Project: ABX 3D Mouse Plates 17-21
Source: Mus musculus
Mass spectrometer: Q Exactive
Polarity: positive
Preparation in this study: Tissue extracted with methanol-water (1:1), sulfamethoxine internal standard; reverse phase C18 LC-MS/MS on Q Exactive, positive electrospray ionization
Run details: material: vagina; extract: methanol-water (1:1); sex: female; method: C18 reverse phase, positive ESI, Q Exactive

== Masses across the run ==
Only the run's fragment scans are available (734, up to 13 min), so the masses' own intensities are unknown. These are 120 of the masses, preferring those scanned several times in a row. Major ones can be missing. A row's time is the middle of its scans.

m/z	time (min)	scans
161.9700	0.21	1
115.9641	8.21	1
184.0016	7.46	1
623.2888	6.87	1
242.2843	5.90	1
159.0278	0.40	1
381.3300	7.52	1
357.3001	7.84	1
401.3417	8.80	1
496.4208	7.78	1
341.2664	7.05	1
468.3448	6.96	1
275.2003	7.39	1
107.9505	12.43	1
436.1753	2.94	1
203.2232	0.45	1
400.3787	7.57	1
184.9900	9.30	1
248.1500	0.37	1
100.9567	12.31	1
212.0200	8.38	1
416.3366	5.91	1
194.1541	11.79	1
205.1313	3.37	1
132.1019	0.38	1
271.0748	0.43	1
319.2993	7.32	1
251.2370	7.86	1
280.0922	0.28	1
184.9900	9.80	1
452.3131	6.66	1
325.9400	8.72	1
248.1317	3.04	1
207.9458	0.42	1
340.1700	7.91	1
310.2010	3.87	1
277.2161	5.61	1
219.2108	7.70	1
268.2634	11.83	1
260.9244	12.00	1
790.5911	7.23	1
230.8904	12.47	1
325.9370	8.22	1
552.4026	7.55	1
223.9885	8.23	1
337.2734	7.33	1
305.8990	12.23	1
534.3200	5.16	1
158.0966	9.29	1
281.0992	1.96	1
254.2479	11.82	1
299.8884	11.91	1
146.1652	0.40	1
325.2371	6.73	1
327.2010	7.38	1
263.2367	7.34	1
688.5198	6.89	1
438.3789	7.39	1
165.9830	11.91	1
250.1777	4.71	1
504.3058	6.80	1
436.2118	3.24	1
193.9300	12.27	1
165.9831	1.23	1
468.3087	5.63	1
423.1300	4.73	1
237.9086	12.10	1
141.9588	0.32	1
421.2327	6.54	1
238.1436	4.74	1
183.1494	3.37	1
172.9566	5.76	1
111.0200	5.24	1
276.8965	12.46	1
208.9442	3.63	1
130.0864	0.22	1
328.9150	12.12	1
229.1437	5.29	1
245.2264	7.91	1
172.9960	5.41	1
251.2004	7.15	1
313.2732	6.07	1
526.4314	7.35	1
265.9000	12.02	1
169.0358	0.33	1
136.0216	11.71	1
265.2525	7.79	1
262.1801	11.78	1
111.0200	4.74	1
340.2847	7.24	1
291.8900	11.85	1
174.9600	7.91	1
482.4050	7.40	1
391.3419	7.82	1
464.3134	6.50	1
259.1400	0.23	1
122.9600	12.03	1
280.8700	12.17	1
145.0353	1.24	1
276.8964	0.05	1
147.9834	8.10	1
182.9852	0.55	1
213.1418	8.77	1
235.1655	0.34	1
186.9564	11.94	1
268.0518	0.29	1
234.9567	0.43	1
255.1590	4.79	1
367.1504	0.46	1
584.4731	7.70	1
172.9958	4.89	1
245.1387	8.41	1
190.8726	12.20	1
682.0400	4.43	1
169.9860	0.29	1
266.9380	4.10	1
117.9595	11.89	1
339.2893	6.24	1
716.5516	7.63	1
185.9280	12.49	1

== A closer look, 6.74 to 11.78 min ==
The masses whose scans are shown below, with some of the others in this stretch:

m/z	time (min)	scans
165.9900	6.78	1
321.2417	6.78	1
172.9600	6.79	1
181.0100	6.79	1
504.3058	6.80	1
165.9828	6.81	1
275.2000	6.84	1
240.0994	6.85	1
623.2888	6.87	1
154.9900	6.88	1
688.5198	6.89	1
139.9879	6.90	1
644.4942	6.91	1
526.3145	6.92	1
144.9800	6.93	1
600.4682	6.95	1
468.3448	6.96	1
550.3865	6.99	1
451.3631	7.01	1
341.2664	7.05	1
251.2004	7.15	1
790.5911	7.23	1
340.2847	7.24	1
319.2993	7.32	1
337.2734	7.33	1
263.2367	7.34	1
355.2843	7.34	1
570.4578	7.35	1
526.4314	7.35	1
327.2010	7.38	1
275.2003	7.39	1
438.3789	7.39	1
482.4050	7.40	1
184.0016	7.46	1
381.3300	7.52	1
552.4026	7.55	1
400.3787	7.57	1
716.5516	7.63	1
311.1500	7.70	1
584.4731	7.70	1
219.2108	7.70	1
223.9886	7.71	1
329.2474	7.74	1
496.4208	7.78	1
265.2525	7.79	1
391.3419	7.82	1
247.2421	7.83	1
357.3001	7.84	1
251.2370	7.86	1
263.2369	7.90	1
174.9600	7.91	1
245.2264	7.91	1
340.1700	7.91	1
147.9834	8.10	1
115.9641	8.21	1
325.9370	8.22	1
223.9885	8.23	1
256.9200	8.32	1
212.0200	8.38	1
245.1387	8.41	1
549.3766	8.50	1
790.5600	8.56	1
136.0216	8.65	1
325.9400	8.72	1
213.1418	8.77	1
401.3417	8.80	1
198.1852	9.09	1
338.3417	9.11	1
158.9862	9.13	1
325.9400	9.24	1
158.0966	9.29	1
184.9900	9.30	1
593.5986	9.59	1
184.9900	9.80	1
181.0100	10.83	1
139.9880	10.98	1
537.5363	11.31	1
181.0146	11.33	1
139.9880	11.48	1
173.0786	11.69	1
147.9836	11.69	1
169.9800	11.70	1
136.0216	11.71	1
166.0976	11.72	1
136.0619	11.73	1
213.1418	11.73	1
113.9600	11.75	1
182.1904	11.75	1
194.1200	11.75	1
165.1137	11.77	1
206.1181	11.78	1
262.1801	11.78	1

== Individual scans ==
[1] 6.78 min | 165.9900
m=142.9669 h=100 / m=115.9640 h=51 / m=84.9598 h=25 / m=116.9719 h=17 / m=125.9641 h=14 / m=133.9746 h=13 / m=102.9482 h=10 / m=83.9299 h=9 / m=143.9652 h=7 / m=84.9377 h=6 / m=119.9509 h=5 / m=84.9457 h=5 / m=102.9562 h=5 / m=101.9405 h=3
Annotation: Reads as inorganic or metal-containing ion.

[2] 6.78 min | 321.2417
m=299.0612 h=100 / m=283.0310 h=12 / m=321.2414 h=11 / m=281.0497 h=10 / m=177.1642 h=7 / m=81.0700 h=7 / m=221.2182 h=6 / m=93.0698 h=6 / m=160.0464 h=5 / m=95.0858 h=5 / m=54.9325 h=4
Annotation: Reads as siloxane background ion.

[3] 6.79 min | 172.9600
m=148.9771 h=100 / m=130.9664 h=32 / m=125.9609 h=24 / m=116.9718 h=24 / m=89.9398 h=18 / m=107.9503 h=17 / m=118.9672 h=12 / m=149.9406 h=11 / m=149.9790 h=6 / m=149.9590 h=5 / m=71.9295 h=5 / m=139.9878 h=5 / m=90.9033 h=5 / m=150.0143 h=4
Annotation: Reads as inorganic or metal-containing ion.

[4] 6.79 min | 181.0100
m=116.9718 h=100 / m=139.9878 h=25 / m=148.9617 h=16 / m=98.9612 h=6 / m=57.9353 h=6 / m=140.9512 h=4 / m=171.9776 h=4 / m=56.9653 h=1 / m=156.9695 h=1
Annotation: Reads as inorganic or metal-containing ion.

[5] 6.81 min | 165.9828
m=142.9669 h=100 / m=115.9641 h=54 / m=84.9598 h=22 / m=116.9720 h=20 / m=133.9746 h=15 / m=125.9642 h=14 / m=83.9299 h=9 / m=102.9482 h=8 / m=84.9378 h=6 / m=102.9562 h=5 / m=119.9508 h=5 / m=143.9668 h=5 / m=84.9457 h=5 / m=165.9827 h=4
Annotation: Reads as inorganic or metal-containing ion.

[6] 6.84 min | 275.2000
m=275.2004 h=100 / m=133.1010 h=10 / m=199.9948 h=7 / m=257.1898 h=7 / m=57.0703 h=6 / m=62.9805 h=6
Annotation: Likely formula C18H26O2 ([M+H]+, ion C18H27O2+).
Annotated peaks: 57.0703 C4H9+; 133.1010 C10H13+; 257.1898 C18H25O+; 275.2004 C18H27O2+ precursor
Structure candidates for C18H26O2 [M+H]+, most likely first: Nandrolone, CC12CCC3C4CCC(=O)C=C4CCC3C1CCC2O (0.44); 17beta-hydroxy-3-oxo-19-nor-5alpha-androst-1-ene, CC12CCC3C4=CCC(=O)CC4CCC3C1CCC2O (0.23); CC12CCC3C4CCC(=O)C=C4CCC3C1CC(O)C2 (0.05); none of these (0.28)

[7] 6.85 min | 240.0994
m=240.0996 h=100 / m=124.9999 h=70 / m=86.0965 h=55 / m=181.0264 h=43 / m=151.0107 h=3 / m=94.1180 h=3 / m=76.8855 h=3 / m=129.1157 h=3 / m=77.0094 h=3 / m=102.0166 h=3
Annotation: [M]+ of C8H19NO5P; a weak lead is C[N+](C)(C)CCOP(=O)(O)OCCC=O or something close to it.
Annotated peaks: 86.0965 C5H12N+; 124.9999 C2H6O4P+; 181.0264 C5H10O5P+; 240.0996 C8H19NO5P+ precursor

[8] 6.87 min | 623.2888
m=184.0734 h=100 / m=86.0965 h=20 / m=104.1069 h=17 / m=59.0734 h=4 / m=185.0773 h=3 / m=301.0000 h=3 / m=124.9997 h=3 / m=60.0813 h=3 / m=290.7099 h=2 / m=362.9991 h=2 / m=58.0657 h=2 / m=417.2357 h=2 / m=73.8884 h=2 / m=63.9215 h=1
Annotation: Not annotated.

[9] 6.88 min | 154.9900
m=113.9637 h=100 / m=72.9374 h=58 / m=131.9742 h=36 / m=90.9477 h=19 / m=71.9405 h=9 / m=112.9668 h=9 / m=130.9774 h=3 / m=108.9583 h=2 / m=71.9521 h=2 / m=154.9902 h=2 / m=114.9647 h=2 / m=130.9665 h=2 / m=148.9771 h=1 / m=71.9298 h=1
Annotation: Reads as inorganic or metal-containing ion.

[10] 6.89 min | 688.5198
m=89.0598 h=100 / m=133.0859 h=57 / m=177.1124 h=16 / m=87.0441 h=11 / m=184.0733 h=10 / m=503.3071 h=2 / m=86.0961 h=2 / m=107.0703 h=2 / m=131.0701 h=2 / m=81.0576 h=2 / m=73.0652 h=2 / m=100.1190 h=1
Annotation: Likely formula C34H70O12 ([M+NH4]+, ion C34H74NO12+). Class: Organooxygen compounds.
Annotated peaks: 87.0441 C4H7O2+; 89.0598 C4H9O2+; 133.0859 C6H13O3+; 177.1124 C8H17O4+
Structure candidates for C34H70O12 [M+NH4]+, most likely first: CCCCCCCCCCCCOCCOCCOCCOCCOCCOCCOCCOCCOCCOCCOCCO (0.36); CCCCCCCCCCC(C)OCCOCCOCCOCCOCCOCCOCCOCCOCCOCCOCCO (in silico) (0.04); none of these (0.60)

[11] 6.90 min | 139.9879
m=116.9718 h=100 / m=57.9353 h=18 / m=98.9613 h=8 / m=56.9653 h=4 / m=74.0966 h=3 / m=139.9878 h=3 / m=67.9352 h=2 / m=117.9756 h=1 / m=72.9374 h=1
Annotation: Reads as inorganic or metal-containing ion. A better scan would help confirm this.

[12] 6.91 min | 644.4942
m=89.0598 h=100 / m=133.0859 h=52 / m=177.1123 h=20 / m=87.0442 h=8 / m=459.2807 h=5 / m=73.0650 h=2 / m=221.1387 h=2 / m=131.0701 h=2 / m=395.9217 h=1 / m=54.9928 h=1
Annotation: Likely formula C32H66O11 ([M+NH4]+, ion C32H70NO11+).
Annotated peaks: 87.0442 C4H7O2+; 89.0598 C4H9O2+; 133.0859 C6H13O3+; 177.1123 C8H17O4+; 459.2807 C20H43O11+
Structure candidates for C32H66O11 [M+NH4]+, most likely first: CCCCCCCCCCCCOCCOCCOCCOCCOCCOCCOCCOCCOCCOCCO (0.37); CC(C)CC(C)CC(CC(C)C)OCCOCCOCCOCCOCCOCCOCCOCCOCCOCCO (0.06); CCCCCCCCCCC(C)OCCOCCOCCOCCOCCOCCOCCOCCOCCOCCO (in silico) (0.04); none of these (0.53)

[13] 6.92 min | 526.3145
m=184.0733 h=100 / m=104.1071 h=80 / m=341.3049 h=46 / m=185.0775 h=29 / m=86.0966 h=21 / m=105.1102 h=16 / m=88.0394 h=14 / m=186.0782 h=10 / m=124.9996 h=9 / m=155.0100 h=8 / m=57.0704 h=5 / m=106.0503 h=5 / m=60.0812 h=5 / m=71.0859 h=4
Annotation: Tentatively the lipid PC 16:0;O (C24H48NO9P, [M+H]+).
Annotated peaks: 57.0704 C4H9+; 60.0812 C3H10N+; 71.0859 C5H11+; 86.0966 C5H12N+; 88.0394 C3H6NO2+; 104.1071 C5H14NO+; 106.0503 C3H8NO3+; 124.9996 C2H6O4P+; 155.0100 C3H8O5P+; 184.0733 C5H15NO4P+; 341.3049 C21H41O3+

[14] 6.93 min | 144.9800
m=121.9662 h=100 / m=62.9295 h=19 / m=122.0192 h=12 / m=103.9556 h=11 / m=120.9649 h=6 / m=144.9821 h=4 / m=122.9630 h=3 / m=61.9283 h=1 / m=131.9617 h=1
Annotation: Reads as inorganic or metal-containing ion.

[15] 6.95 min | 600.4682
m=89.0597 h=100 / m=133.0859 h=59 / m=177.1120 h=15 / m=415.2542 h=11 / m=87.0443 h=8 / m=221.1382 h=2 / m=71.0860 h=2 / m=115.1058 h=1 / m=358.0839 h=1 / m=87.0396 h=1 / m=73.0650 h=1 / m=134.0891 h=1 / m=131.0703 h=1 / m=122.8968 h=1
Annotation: Likely Polidocanol, CCCCCCCCCCCCOCCOCCOCCOCCOCCOCCOCCOCCOCCO or a close isomer (C30H62O10, [M+NH4]+).
Annotated peaks: 87.0443 C4H7O2+; 89.0597 C4H9O2+; 133.0859 C6H13O3+; 177.1120 C8H17O4+; 415.2542 C18H39O10+

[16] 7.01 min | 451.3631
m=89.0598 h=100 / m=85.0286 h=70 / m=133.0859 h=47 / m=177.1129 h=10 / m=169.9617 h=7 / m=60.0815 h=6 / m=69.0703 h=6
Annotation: Tentative composition C24H51O7+.
Annotated peaks: 69.0703 C5H9+; 85.0286 C4H5O2+
Structure candidates for C24H50O7 [M+H]+, most likely first: Hexaethylene glycol monododecyl ether, CCCCCCCCCCCCOCCOCCOCCOCCOCCOCCO (0.28); none of these (0.72)

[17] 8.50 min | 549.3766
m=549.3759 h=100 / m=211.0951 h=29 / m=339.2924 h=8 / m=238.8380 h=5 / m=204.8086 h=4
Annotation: Tentative composition C30H54NaO7+.
Annotated peaks: 211.0951 C9H16NaO4+; 549.3759 C30H54NaO7+ precursor

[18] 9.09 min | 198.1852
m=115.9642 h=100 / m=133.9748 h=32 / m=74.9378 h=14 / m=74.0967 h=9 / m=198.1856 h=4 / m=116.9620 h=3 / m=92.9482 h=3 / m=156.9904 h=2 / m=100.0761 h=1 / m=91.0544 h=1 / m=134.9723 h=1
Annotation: Tentative composition C12H24NO+. A better scan would help confirm this. Much of the strong signal is not assigned to this ion.

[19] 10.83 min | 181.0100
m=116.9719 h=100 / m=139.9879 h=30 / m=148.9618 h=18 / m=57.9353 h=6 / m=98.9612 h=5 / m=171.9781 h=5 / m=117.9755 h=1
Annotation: Reads as inorganic or metal-containing ion.

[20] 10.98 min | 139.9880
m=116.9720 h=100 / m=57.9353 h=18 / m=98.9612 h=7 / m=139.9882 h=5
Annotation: Reads as inorganic or metal-containing ion.

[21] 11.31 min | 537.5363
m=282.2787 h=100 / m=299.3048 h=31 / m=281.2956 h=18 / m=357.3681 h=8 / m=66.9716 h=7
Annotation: [M+H]+ of C34H68N2O2; a weak lead is N-[2-(hexadecanoylamino)ethyl]hexadecanamide, CCCCCCCCCCCCCCCC(=O)NCCNC(=O)CCCCCCCCCCCCCCC or something close to it.
Annotated peaks: 281.2956 C18H37N2+; 282.2787 C18H36NO+; 299.3048 C18H39N2O+

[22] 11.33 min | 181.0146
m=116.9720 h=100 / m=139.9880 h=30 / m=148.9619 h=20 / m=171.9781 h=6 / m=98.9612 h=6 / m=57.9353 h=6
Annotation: Reads as inorganic or metal-containing ion.

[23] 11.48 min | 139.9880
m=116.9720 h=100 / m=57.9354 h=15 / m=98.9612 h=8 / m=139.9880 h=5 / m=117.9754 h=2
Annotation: Reads as inorganic or metal-containing ion.

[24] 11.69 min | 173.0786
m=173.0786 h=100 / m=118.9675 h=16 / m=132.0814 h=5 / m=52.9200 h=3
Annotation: Reads as inorganic or metal-containing ion. A better scan would help confirm this.

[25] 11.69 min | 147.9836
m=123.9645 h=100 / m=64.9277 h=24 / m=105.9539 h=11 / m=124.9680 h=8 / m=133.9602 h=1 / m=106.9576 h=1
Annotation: Reads as inorganic or metal-containing ion.

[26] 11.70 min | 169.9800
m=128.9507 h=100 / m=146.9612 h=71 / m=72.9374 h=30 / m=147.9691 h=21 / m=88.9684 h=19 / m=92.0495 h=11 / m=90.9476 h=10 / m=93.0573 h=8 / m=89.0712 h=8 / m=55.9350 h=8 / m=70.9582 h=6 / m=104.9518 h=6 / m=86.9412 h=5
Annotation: Reads as inorganic or metal-containing ion.

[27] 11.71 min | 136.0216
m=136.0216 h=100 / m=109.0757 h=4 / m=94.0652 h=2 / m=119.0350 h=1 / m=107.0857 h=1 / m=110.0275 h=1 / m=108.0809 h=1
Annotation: Tentative composition C7H6NS+. A better scan would help confirm this.

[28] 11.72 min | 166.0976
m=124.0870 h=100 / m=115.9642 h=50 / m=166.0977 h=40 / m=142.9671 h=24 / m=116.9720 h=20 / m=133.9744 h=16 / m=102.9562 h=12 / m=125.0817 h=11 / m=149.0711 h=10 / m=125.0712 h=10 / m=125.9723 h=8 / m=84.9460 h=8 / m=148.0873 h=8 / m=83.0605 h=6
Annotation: Likely formula C8H11N3O ([M+H]+, ion C8H12N3O+).

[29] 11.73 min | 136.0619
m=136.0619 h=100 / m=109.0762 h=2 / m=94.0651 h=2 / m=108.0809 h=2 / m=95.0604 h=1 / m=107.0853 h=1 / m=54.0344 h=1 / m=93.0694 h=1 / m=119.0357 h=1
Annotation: The ion is C5H6N5+.

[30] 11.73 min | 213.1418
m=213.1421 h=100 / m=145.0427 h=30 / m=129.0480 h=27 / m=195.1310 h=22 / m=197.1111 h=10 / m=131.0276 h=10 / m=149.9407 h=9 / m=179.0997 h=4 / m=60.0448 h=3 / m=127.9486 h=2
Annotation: Mass differences fit H2O to 195.1310.

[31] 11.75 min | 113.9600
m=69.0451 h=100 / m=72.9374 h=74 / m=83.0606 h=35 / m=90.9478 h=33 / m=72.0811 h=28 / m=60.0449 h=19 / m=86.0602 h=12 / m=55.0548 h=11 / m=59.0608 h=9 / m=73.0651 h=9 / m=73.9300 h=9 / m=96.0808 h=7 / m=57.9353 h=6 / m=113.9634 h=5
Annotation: Reads as inorganic or metal-containing ion. A better scan would help confirm this.

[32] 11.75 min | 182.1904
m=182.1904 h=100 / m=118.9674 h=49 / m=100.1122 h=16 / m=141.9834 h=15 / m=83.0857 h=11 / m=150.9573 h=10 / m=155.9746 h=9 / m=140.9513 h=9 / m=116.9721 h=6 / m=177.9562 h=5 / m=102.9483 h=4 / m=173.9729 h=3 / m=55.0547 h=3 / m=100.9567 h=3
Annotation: The ion is C12H24N+.

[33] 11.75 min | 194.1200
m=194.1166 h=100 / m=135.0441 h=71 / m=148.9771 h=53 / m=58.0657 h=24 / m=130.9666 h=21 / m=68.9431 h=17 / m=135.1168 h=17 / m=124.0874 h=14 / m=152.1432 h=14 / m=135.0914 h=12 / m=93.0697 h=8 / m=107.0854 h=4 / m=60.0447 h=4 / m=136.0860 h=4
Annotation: No annotation.

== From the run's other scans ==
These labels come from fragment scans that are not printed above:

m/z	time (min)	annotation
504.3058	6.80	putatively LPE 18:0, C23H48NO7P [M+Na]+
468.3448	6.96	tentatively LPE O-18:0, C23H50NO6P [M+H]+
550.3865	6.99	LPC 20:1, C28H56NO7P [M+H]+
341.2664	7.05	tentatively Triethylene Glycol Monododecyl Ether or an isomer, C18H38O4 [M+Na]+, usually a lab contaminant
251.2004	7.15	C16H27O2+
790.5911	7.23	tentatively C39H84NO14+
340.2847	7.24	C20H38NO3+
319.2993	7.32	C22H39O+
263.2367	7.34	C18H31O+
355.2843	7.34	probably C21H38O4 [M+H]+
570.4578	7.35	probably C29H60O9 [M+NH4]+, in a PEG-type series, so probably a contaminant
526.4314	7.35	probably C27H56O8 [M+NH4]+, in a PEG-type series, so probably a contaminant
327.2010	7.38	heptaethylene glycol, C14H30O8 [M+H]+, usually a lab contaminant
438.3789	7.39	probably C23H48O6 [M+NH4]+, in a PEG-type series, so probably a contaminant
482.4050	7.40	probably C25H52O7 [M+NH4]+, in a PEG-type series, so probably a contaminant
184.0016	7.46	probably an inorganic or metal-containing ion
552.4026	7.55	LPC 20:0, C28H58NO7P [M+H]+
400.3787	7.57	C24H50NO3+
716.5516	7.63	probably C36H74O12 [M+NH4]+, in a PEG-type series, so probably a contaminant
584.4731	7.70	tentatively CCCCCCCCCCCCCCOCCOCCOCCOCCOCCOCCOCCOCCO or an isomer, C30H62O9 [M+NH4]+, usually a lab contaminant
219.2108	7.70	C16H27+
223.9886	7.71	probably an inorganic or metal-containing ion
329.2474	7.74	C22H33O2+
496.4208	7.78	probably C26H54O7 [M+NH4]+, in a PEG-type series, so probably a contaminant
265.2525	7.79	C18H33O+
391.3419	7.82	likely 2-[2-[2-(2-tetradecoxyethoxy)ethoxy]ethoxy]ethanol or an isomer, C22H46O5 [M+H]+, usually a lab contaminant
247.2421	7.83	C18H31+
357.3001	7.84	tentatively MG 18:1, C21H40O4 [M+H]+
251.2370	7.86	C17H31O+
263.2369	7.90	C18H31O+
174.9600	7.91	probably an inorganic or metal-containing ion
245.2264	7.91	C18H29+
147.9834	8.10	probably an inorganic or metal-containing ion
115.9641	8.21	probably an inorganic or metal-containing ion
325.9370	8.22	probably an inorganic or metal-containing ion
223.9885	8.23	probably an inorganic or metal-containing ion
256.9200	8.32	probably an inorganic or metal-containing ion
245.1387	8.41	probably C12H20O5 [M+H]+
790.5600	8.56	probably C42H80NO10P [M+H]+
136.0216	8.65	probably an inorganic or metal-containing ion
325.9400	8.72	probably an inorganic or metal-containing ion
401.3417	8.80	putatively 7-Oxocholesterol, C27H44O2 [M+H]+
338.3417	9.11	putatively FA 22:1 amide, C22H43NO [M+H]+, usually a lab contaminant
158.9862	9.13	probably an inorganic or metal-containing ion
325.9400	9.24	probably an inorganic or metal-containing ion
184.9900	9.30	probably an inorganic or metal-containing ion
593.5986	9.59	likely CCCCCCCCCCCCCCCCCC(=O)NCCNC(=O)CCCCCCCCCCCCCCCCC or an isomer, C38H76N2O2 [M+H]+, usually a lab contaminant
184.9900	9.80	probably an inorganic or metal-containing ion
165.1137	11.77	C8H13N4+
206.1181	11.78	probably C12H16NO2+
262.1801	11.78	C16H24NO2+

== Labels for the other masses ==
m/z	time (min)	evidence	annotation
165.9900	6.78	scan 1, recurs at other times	probably an inorganic or metal-containing ion (perhaps background, or a peak's tail)
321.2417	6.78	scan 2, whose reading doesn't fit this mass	not assigned
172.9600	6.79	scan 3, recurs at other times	probably an inorganic or metal-containing ion (perhaps background, or a peak's tail)
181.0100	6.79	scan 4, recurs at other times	probably an inorganic or metal-containing ion (perhaps background, or a peak's tail)
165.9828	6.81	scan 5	probably an inorganic or metal-containing ion
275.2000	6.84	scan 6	probably C18H26O2 [M+H]+
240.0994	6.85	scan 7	tentatively C[N+](C)(C)CCOP(=O)(O)OCCC=O or an isomer, C8H19NO5P [M]+
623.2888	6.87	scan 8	not assigned
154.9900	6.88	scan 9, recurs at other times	probably an inorganic or metal-containing ion (perhaps background, or a peak's tail)
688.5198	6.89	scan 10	probably C34H70O12 [M+NH4]+, in a PEG-type series, so probably a contaminant
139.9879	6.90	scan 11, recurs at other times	probably an inorganic or metal-containing ion (perhaps background, or a peak's tail)
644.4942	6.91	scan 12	probably C32H66O11 [M+NH4]+, in a PEG-type series, so probably a contaminant
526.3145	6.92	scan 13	tentatively PC 16:0;O, C24H48NO9P [M+H]+
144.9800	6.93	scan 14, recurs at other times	probably an inorganic or metal-containing ion (perhaps background, or a peak's tail)
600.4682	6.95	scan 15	likely Polidocanol or an isomer, C30H62O10 [M+NH4]+, usually a lab contaminant
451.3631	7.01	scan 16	tentatively C24H51O7+
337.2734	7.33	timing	probably [M+H-H2O]+ of the molecule that gives 355.2843 (C21H38O4)
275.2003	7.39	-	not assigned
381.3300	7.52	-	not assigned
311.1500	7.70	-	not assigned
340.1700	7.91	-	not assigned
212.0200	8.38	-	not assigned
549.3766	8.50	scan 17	tentatively C30H54NaO7+
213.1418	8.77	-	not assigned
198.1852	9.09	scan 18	tentatively C12H24NO+ (the spectrum may be mixed)
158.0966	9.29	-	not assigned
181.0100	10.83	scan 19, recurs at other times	probably an inorganic or metal-containing ion (perhaps background, or a peak's tail)
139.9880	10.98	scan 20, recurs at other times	probably an inorganic or metal-containing ion (perhaps background, or a peak's tail)
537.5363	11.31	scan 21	tentatively N-[2-(hexadecanoylamino)ethyl]hexadecanamide or an isomer, C34H68N2O2 [M+H]+, usually a lab contaminant
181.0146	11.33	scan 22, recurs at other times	probably an inorganic or metal-containing ion (perhaps background, or a peak's tail)
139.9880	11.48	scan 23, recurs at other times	probably an inorganic or metal-containing ion (perhaps background, or a peak's tail)
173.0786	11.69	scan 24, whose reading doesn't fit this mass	not assigned
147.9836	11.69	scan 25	probably an inorganic or metal-containing ion
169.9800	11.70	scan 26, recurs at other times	probably an inorganic or metal-containing ion (perhaps background, or a peak's tail)
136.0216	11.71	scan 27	tentatively C7H6NS+
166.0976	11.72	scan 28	probably C8H11N3O [M+H]+
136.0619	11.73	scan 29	probably C5H6N5+
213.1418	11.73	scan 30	not assigned
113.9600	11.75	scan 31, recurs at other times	probably an inorganic or metal-containing ion (perhaps background, or a peak's tail)
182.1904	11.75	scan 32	probably C12H24N+
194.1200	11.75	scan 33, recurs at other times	not assigned (perhaps background, or a peak's tail)

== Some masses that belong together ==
- At 7.34 min, 2 masses probably come from one molecule, C21H38O4: 355.2843 [M+H]+ and 337.2734 [M+H-H2O]+.